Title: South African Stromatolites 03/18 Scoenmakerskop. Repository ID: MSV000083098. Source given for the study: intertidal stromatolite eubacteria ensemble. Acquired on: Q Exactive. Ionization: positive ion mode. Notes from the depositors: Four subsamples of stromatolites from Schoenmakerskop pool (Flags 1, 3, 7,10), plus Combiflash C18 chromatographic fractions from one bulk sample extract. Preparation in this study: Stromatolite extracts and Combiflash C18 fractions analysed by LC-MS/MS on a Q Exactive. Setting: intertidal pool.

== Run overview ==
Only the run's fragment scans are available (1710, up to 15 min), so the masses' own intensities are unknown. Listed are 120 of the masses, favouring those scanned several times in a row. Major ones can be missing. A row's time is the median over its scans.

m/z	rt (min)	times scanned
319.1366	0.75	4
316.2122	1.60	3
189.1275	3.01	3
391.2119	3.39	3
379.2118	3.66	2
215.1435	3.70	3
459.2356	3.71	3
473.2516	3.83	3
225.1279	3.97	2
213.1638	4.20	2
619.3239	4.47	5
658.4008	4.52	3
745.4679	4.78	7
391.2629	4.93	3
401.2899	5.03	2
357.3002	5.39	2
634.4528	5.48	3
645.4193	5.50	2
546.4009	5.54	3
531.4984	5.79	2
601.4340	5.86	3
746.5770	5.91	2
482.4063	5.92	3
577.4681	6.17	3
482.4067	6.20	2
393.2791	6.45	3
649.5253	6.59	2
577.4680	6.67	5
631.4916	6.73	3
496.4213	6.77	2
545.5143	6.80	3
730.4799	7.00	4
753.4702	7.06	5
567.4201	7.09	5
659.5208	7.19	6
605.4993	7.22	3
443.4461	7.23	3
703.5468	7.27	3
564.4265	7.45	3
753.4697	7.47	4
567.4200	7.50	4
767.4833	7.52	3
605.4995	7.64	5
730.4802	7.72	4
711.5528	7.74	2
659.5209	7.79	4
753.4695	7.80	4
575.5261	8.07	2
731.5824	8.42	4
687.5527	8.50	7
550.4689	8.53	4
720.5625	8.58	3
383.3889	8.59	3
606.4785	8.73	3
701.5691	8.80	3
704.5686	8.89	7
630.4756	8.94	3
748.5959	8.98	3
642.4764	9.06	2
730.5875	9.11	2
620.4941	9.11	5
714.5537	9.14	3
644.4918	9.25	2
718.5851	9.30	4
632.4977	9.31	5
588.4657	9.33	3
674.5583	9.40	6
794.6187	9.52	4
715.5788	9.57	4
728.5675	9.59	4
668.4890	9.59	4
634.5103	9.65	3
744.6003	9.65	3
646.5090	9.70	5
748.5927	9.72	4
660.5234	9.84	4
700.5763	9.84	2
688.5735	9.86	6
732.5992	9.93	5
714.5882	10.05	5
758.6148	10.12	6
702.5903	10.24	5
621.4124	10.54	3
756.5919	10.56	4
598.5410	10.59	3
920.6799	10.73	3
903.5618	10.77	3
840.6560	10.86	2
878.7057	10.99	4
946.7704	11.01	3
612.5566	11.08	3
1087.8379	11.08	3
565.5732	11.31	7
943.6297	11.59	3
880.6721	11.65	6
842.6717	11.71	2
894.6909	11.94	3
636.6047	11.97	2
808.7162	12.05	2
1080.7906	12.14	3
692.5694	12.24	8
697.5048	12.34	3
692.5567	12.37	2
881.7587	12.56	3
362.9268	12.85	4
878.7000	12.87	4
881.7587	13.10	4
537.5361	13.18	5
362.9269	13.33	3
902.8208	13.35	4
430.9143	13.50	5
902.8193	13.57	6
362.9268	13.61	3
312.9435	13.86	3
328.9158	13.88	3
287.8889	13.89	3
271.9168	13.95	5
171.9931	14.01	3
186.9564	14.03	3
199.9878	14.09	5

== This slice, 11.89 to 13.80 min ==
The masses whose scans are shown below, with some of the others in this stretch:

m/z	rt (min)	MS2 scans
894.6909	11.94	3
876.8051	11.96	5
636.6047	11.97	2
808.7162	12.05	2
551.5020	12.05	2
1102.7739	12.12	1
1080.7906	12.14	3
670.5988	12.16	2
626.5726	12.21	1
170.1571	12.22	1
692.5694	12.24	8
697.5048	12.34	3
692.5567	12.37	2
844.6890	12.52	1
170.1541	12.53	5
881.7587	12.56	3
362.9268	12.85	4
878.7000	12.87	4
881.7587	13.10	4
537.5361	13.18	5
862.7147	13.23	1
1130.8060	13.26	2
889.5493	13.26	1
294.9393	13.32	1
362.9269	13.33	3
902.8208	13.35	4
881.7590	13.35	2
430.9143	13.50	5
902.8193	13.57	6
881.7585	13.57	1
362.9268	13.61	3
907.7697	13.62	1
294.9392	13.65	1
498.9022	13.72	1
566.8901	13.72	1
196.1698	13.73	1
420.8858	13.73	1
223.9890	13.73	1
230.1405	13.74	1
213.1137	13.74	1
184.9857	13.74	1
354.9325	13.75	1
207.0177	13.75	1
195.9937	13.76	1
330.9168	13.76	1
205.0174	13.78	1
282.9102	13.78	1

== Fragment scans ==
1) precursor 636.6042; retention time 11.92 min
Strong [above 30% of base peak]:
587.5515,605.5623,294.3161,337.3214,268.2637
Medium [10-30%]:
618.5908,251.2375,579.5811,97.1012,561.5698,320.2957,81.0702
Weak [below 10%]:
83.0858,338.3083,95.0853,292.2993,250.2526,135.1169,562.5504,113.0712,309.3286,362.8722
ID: Tentative formulas, best first: C39H78N3O3+, score 0.87. The first would be C39H77N3O3 as [M+H]+. Under C39H78N3O3+: assigned product ions: 618.5908 C39H76N3O2+, 605.5623 C38H73N2O3+, 587.5515 C38H71N2O2+, 579.5811 C37H75N2O2+, 561.5698 C37H73N2O+, 337.3214 C21H41N2O+, 320.2957 C21H38NO+, 294.3161 C20H40N+, 292.2993 C20H38N+, 268.2637 C17H34NO+, 251.2375 C17H31O+, 250.2526 C17H32N+, 135.1169 C10H15+, 113.0712 C5H9N2O+, 97.1012 C7H13+, 95.0853 C7H11+, 83.0858 C6H11+, 81.0702 C6H9+. Precursor loses CH5N to 605.5623.

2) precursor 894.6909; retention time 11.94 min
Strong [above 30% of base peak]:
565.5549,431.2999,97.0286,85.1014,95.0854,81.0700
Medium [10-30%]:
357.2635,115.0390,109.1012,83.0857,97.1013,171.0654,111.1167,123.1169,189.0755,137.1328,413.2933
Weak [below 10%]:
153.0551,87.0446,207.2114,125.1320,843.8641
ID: Small ions: 153.0551 C8H9O3+, 137.1328 C10H17+, 125.1320 C9H17+, 123.1169 C9H15+, 115.0390 C5H7O3+, 111.1167 C8H15+, 109.1012 C8H13+, 97.1013 C7H13+, 97.0286 C5H5O2+, 95.0854 C7H11+, 87.0446 C4H7O2+, 85.1014 C6H13+, 83.0857 C6H11+, 81.0700 C6H9+.

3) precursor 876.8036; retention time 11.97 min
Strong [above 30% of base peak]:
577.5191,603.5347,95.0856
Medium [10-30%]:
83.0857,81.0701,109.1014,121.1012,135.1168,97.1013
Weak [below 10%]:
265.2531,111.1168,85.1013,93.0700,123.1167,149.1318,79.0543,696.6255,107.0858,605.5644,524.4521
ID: Lipid: TG 52:2 (C55H102O6, [M+NH4]+).
Peak formulas, by exact mass:
79.0543 = C6H7+
81.0701 = C6H9+
83.0857 = C6H11+
85.1013 = C6H13+
93.0700 = C7H9+
95.0856 = C7H11+
97.1013 = C7H13+
107.0858 = C8H11+
109.1014 = C8H13+
111.1168 = C8H15+
123.1167 = C9H15+
135.1168 = C10H15+
149.1318 = C11H17+
265.2531 = C18H33O+
577.5191 = C37H69O4+
603.5347 = C39H71O4+

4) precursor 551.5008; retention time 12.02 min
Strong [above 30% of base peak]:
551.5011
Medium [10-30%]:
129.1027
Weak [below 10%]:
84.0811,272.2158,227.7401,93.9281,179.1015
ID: Small ions: 129.1027 C6H13N2O+, 84.0811 C5H10N+.

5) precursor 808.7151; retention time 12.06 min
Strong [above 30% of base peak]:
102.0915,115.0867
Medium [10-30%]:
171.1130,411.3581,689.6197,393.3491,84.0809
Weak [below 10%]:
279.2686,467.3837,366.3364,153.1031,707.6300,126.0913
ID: Small ions: 171.1130 C8H15N2O2+, 153.1031 C8H13N2O+, 115.0867 C5H11N2O+, 102.0915 C5H12NO+, 84.0809 C5H10N+.

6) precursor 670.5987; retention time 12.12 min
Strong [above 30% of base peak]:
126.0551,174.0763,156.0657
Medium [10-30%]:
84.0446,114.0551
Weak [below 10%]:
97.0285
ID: Tentative composition C40H80NO6+. A better scan would help confirm this. Confidence 0.87.
Peak formulas, by exact mass:
84.0446 = C4H6NO+
97.0285 = C5H5O2+
114.0551 = C5H8NO2+
126.0551 = C6H8NO2+
156.0657 = C7H10NO3+
174.0763 = C7H12NO4+

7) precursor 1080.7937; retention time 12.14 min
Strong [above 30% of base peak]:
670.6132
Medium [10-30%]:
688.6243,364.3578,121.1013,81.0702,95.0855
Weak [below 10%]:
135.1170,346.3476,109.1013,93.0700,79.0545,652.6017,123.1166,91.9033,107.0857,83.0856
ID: Small ions: 135.1170 C10H15+, 109.1013 C8H13+, 95.0855 C7H11+, 93.0700 C7H9+, 81.0702 C6H9+, 79.0545 C6H7+.

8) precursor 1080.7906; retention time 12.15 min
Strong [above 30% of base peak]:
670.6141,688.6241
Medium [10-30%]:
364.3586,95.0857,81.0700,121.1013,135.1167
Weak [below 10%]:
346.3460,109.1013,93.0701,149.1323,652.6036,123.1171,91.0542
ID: Small ions: 135.1167 C10H15+, 109.1013 C8H13+, 95.0857 C7H11+, 93.0701 C7H9+, 81.0700 C6H9+.

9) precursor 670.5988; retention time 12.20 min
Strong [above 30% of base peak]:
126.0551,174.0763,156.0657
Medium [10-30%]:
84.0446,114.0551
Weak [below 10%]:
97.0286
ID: Tentative composition C40H80NO6+. A better scan would help confirm this. Confidence 0.87.
Peak formulas, by exact mass:
84.0446 = C4H6NO+
97.0286 = C5H5O2+
114.0551 = C5H8NO2+
126.0551 = C6H8NO2+
156.0657 = C7H10NO3+
174.0763 = C7H12NO4+

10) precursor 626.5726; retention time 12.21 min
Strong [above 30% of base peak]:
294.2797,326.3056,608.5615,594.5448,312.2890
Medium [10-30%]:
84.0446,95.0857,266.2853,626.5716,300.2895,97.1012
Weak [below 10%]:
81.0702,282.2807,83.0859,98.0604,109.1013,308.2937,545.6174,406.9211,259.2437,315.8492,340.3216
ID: Probably Cer 38:1;O4, C38H75NO5, as [M+H]+. Confidence 0.90.
Peak formulas, by exact mass:
81.0702 = C6H9+
83.0859 = C6H11+
84.0446 = C4H6NO+
95.0857 = C7H11+
97.1012 = C7H13+
98.0604 = C5H8NO+
109.1013 = C8H13+
266.2853 = C18H36N+
282.2807 = C18H36NO+
294.2797 = C19H36NO+
300.2895 = C18H38NO2+
308.2937 = C20H38NO+
312.2890 = C19H38NO2+
326.3056 = C20H40NO2+
340.3216 = C21H42NO2+
594.5448 = C37H72NO4+ loss of CH4O
608.5615 = C38H74NO4+ loss of H2O
626.5716 = precursor

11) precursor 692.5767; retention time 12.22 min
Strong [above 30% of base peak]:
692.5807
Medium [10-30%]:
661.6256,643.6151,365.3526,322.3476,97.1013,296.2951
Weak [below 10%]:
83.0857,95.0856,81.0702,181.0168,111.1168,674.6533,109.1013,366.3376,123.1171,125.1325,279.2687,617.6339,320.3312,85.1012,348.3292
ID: Small ions: 125.1325 C9H17+, 123.1171 C9H15+, 111.1168 C8H15+, 109.1013 C8H13+, 97.1013 C7H13+, 95.0856 C7H11+, 85.1012 C6H13+, 83.0857 C6H11+, 81.0702 C6H9+.

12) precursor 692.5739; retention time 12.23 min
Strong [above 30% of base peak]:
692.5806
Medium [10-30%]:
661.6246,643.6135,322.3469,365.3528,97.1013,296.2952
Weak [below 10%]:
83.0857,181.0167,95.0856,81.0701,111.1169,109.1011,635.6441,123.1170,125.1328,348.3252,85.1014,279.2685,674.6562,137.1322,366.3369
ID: Reads as inorganic or metal-containing ion. A better scan would help confirm this. Confidence 0.78.

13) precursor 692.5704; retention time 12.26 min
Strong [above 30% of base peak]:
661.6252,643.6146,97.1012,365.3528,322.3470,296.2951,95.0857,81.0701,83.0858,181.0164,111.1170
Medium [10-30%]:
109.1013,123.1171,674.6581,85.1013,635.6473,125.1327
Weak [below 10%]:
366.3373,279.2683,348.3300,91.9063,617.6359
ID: Small ions: 125.1327 C9H17+, 123.1171 C9H15+, 111.1170 C8H15+, 109.1013 C8H13+, 97.1012 C7H13+, 95.0857 C7H11+, 85.1013 C6H13+, 83.0858 C6H11+, 81.0701 C6H9+.

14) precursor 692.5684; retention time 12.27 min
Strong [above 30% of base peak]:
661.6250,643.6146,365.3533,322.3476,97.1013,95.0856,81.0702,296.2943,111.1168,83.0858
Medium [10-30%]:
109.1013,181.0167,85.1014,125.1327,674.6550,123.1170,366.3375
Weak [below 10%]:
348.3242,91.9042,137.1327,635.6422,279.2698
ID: Small ions: 137.1327 C10H17+, 125.1327 C9H17+, 123.1170 C9H15+, 111.1168 C8H15+, 109.1013 C8H13+, 97.1013 C7H13+, 95.0856 C7H11+, 85.1014 C6H13+, 83.0858 C6H11+, 81.0702 C6H9+.

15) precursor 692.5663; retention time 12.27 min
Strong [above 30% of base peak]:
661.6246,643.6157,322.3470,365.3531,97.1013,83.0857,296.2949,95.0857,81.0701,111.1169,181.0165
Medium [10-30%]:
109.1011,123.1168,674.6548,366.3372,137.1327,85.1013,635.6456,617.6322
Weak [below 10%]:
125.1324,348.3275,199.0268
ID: Small ions: 137.1327 C10H17+, 125.1324 C9H17+, 123.1168 C9H15+, 111.1169 C8H15+, 109.1011 C8H13+, 97.1013 C7H13+, 95.0857 C7H11+, 85.1013 C6H13+, 83.0857 C6H11+, 81.0701 C6H9+.

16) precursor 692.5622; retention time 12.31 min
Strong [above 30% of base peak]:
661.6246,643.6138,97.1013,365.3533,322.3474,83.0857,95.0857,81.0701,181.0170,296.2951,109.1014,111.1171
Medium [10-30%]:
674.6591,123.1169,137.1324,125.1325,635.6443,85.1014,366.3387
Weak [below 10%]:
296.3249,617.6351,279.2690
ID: Small ions: 137.1324 C10H17+, 125.1325 C9H17+, 123.1169 C9H15+, 111.1171 C8H15+, 109.1014 C8H13+, 97.1013 C7H13+, 95.0857 C7H11+, 85.1014 C6H13+, 83.0857 C6H11+, 81.0701 C6H9+.

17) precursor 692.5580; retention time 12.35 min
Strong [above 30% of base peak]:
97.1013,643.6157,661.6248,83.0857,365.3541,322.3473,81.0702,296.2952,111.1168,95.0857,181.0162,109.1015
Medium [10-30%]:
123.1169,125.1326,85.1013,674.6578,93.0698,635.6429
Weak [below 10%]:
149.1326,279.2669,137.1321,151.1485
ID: Small ions: 151.1485 C11H19+, 149.1326 C11H17+, 137.1321 C10H17+, 125.1326 C9H17+, 123.1169 C9H15+, 111.1168 C8H15+, 109.1015 C8H13+, 97.1013 C7H13+, 95.0857 C7H11+, 93.0698 C7H9+, 85.1013 C6H13+, 83.0857 C6H11+, 81.0702 C6H9+.

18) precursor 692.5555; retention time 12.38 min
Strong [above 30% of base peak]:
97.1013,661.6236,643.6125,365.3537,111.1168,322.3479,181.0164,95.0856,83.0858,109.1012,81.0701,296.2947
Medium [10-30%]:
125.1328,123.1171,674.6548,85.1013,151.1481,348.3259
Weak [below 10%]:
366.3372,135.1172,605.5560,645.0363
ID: Small ions: 151.1481 C11H19+, 135.1172 C10H15+, 125.1328 C9H17+, 123.1171 C9H15+, 111.1168 C8H15+, 109.1012 C8H13+, 97.1013 C7H13+, 95.0856 C7H11+, 85.1013 C6H13+, 83.0858 C6H11+, 81.0701 C6H9+.

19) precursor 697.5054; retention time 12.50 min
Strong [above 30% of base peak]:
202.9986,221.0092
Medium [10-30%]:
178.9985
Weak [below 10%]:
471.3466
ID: Tentative formulas, best first: C43H69O7+, score 0.68. The first would be C43H68O7 as [M+H]+.

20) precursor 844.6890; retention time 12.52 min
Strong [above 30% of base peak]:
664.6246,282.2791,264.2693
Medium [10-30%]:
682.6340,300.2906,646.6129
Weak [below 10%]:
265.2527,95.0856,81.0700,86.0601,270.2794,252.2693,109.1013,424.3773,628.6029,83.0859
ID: Ion C48H94NO10+, likely [M+H]+ of C48H93NO10; structure open. Confidence 0.95.
Peak formulas, by exact mass:
81.0700 = C6H9+
83.0859 = C6H11+
86.0601 = C4H8NO+
95.0856 = C7H11+
109.1013 = C8H13+
252.2693 = C17H34N+
264.2693 = C18H34N+
265.2527 = C18H33O+
270.2794 = C17H36NO+
282.2791 = C18H36NO+
300.2906 = C18H38NO2+
424.3773 = C26H50NO3+
646.6129 = C42H80NO3+
664.6246 = C42H82NO4+
682.6340 = C42H84NO5+

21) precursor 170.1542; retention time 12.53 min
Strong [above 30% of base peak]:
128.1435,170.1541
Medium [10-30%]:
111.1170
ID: Ion C10H20NO+, likely [M+H]+ of C10H19NO; structure open. Confidence 0.92.
Peak formulas, by exact mass:
111.1170 = C8H15+ loss of C2H5NO
128.1435 = C8H18N+ loss of C2H2O
170.1541 = precursor

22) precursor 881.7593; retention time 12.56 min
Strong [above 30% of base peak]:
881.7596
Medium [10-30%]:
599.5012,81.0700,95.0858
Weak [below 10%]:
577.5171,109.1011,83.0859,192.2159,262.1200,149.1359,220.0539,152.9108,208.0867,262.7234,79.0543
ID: Tentative composition C55H102NaO6+.
Peak formulas, by exact mass:
79.0543 = C6H7+
81.0700 = C6H9+
83.0859 = C6H11+
95.0858 = C7H11+
109.1011 = C8H13+
262.1200 = C15H18O4+•
881.7596 = precursor

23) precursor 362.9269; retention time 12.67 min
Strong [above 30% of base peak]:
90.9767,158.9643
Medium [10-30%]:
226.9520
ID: Reads as salt cluster ion. Confidence 0.94.

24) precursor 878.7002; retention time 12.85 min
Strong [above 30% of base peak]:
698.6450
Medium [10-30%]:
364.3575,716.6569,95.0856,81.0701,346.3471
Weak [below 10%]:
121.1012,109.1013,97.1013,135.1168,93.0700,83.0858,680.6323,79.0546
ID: Small ions: 135.1168 C10H15+, 109.1013 C8H13+, 97.1013 C7H13+, 95.0856 C7H11+, 93.0700 C7H9+, 83.0858 C6H11+, 81.0701 C6H9+.

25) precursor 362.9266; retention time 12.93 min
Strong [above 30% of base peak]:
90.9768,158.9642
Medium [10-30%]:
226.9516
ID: Reads as salt cluster ion. Confidence 0.94.

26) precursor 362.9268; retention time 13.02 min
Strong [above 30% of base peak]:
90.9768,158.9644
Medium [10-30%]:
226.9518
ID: Reads as salt cluster ion. Confidence 0.94.

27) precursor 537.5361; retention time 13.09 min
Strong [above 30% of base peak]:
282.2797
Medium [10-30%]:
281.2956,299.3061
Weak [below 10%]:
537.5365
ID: Likely N-[2-(hexadecanoylamino)ethyl]hexadecanamide, CCCCCCCCCCCCCCCC(=O)NCCNC(=O)CCCCCCCCCCCCCCC or a close isomer (C34H68N2O2, [M+H]+). Confidence 0.73. Likely class: Fatty Acyls.
Peak formulas, by exact mass:
281.2956 = C18H37N2+
282.2797 = C18H36NO+
299.3061 = C18H39N2O+
537.5365 = precursor

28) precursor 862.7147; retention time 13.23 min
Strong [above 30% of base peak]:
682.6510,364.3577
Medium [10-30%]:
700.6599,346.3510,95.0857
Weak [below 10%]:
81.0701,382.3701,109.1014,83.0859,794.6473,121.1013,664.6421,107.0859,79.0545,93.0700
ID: Tentatively the lipid HexCer 46:3;O3 (C52H97NO9, [M+H-H2O]+). Confidence 0.93.
Peak formulas, by exact mass:
79.0545 = C6H7+
81.0701 = C6H9+
83.0859 = C6H11+
93.0700 = C7H9+
95.0857 = C7H11+
107.0859 = C8H11+
109.1014 = C8H13+
364.3577 = C24H46NO+
382.3701 = C24H48NO2+
664.6421 = C46H82NO+
682.6510 = C46H84NO2+
700.6599 = C46H86NO3+
794.6473 = C47H88NO8+ loss of C5H8

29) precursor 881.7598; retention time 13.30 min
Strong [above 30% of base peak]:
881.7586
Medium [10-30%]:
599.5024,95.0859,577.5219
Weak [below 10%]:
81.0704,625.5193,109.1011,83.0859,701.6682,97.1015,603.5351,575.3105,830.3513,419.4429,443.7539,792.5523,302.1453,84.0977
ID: Tentative composition C55H102NaO6+.
Peak formulas, by exact mass:
81.0704 = C6H9+
83.0859 = C6H11+
95.0859 = C7H11+
97.1015 = C7H13+
109.1011 = C8H13+
577.5219 = C37H69O4+
625.5193 = C39H70NaO4+
701.6682 = C43H89O6+
881.7586 = precursor

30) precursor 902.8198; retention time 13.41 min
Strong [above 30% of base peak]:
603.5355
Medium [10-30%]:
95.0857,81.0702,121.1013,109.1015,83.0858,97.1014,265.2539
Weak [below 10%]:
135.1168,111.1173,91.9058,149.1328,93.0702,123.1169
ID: triacylglycerol; TG 54:3; C57H104O6; [M+NH4]+. Only the total of carbons and double bonds is known.
Peak formulas, by exact mass:
81.0702 = C6H9+
83.0858 = C6H11+
93.0702 = C7H9+
95.0857 = C7H11+
97.1014 = C7H13+
109.1015 = C8H13+
111.1173 = C8H15+
123.1169 = C9H15+
135.1168 = C10H15+
149.1328 = C11H17+
265.2539 = C18H33O+
603.5355 = C39H71O4+

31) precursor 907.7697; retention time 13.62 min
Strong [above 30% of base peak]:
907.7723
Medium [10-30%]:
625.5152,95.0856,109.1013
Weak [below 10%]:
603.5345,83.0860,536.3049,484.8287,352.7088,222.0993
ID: Tentative composition C57H104NaO6+.
Peak formulas, by exact mass:
83.0860 = C6H11+
95.0856 = C7H11+
109.1013 = C8H13+
625.5152 = C39H70NaO4+
907.7723 = precursor

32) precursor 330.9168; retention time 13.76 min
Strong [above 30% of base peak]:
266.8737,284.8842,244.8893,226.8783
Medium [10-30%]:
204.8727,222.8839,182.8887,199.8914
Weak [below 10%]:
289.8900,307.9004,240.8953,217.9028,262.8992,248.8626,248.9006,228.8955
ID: Reads as inorganic or metal-containing ion. Confidence 0.80.

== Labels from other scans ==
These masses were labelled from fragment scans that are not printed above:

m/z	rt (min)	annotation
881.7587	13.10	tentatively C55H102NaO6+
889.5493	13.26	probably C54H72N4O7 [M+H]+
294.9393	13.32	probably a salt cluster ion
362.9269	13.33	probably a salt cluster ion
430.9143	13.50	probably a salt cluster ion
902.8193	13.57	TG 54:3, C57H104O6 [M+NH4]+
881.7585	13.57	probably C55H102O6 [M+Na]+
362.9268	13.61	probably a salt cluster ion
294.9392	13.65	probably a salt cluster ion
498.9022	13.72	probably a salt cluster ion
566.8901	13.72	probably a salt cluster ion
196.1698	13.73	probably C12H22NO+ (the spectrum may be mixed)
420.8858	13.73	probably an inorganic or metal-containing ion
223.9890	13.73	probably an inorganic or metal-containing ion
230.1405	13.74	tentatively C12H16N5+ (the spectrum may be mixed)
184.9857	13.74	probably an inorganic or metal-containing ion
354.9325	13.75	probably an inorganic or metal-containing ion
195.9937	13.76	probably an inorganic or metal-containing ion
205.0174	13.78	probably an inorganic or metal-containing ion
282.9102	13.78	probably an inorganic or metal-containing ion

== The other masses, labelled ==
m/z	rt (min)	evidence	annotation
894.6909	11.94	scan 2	unknown
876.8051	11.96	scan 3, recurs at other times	TG 52:2, C55H102O6 [M+NH4]+ (perhaps background, or a peak's tail)
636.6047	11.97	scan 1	unknown
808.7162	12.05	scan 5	unknown
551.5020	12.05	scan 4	unknown
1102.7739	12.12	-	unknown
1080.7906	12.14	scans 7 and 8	unknown
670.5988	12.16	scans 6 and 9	tentatively C40H80NO6+
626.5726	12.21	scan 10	likely Cer 38:1;O4, C38H75NO5 [M+H]+
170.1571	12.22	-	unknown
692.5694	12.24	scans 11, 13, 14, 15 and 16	unknown
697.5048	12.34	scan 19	unknown
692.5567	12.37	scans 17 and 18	unknown
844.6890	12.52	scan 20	probably C48H93NO10 [M+H]+
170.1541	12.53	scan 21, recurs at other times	probably C10H19NO [M+H]+ (perhaps background, or a peak's tail)
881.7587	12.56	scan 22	tentatively C55H102NaO6+
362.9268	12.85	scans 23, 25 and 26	probably a salt cluster ion
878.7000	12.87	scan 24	unknown
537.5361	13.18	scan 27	likely N-[2-(hexadecanoylamino)ethyl]hexadecanamide or an isomer, C34H68N2O2 [M+H]+, usually a lab contaminant
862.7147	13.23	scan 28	tentatively HexCer 46:3;O3, C52H97NO9 [M+H-H2O]+
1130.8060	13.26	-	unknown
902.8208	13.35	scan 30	TG 54:3, C57H104O6 [M+NH4]+
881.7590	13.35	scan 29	tentatively C55H102NaO6+
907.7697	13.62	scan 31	tentatively C57H104NaO6+
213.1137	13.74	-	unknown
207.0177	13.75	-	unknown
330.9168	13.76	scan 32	probably an inorganic or metal-containing ion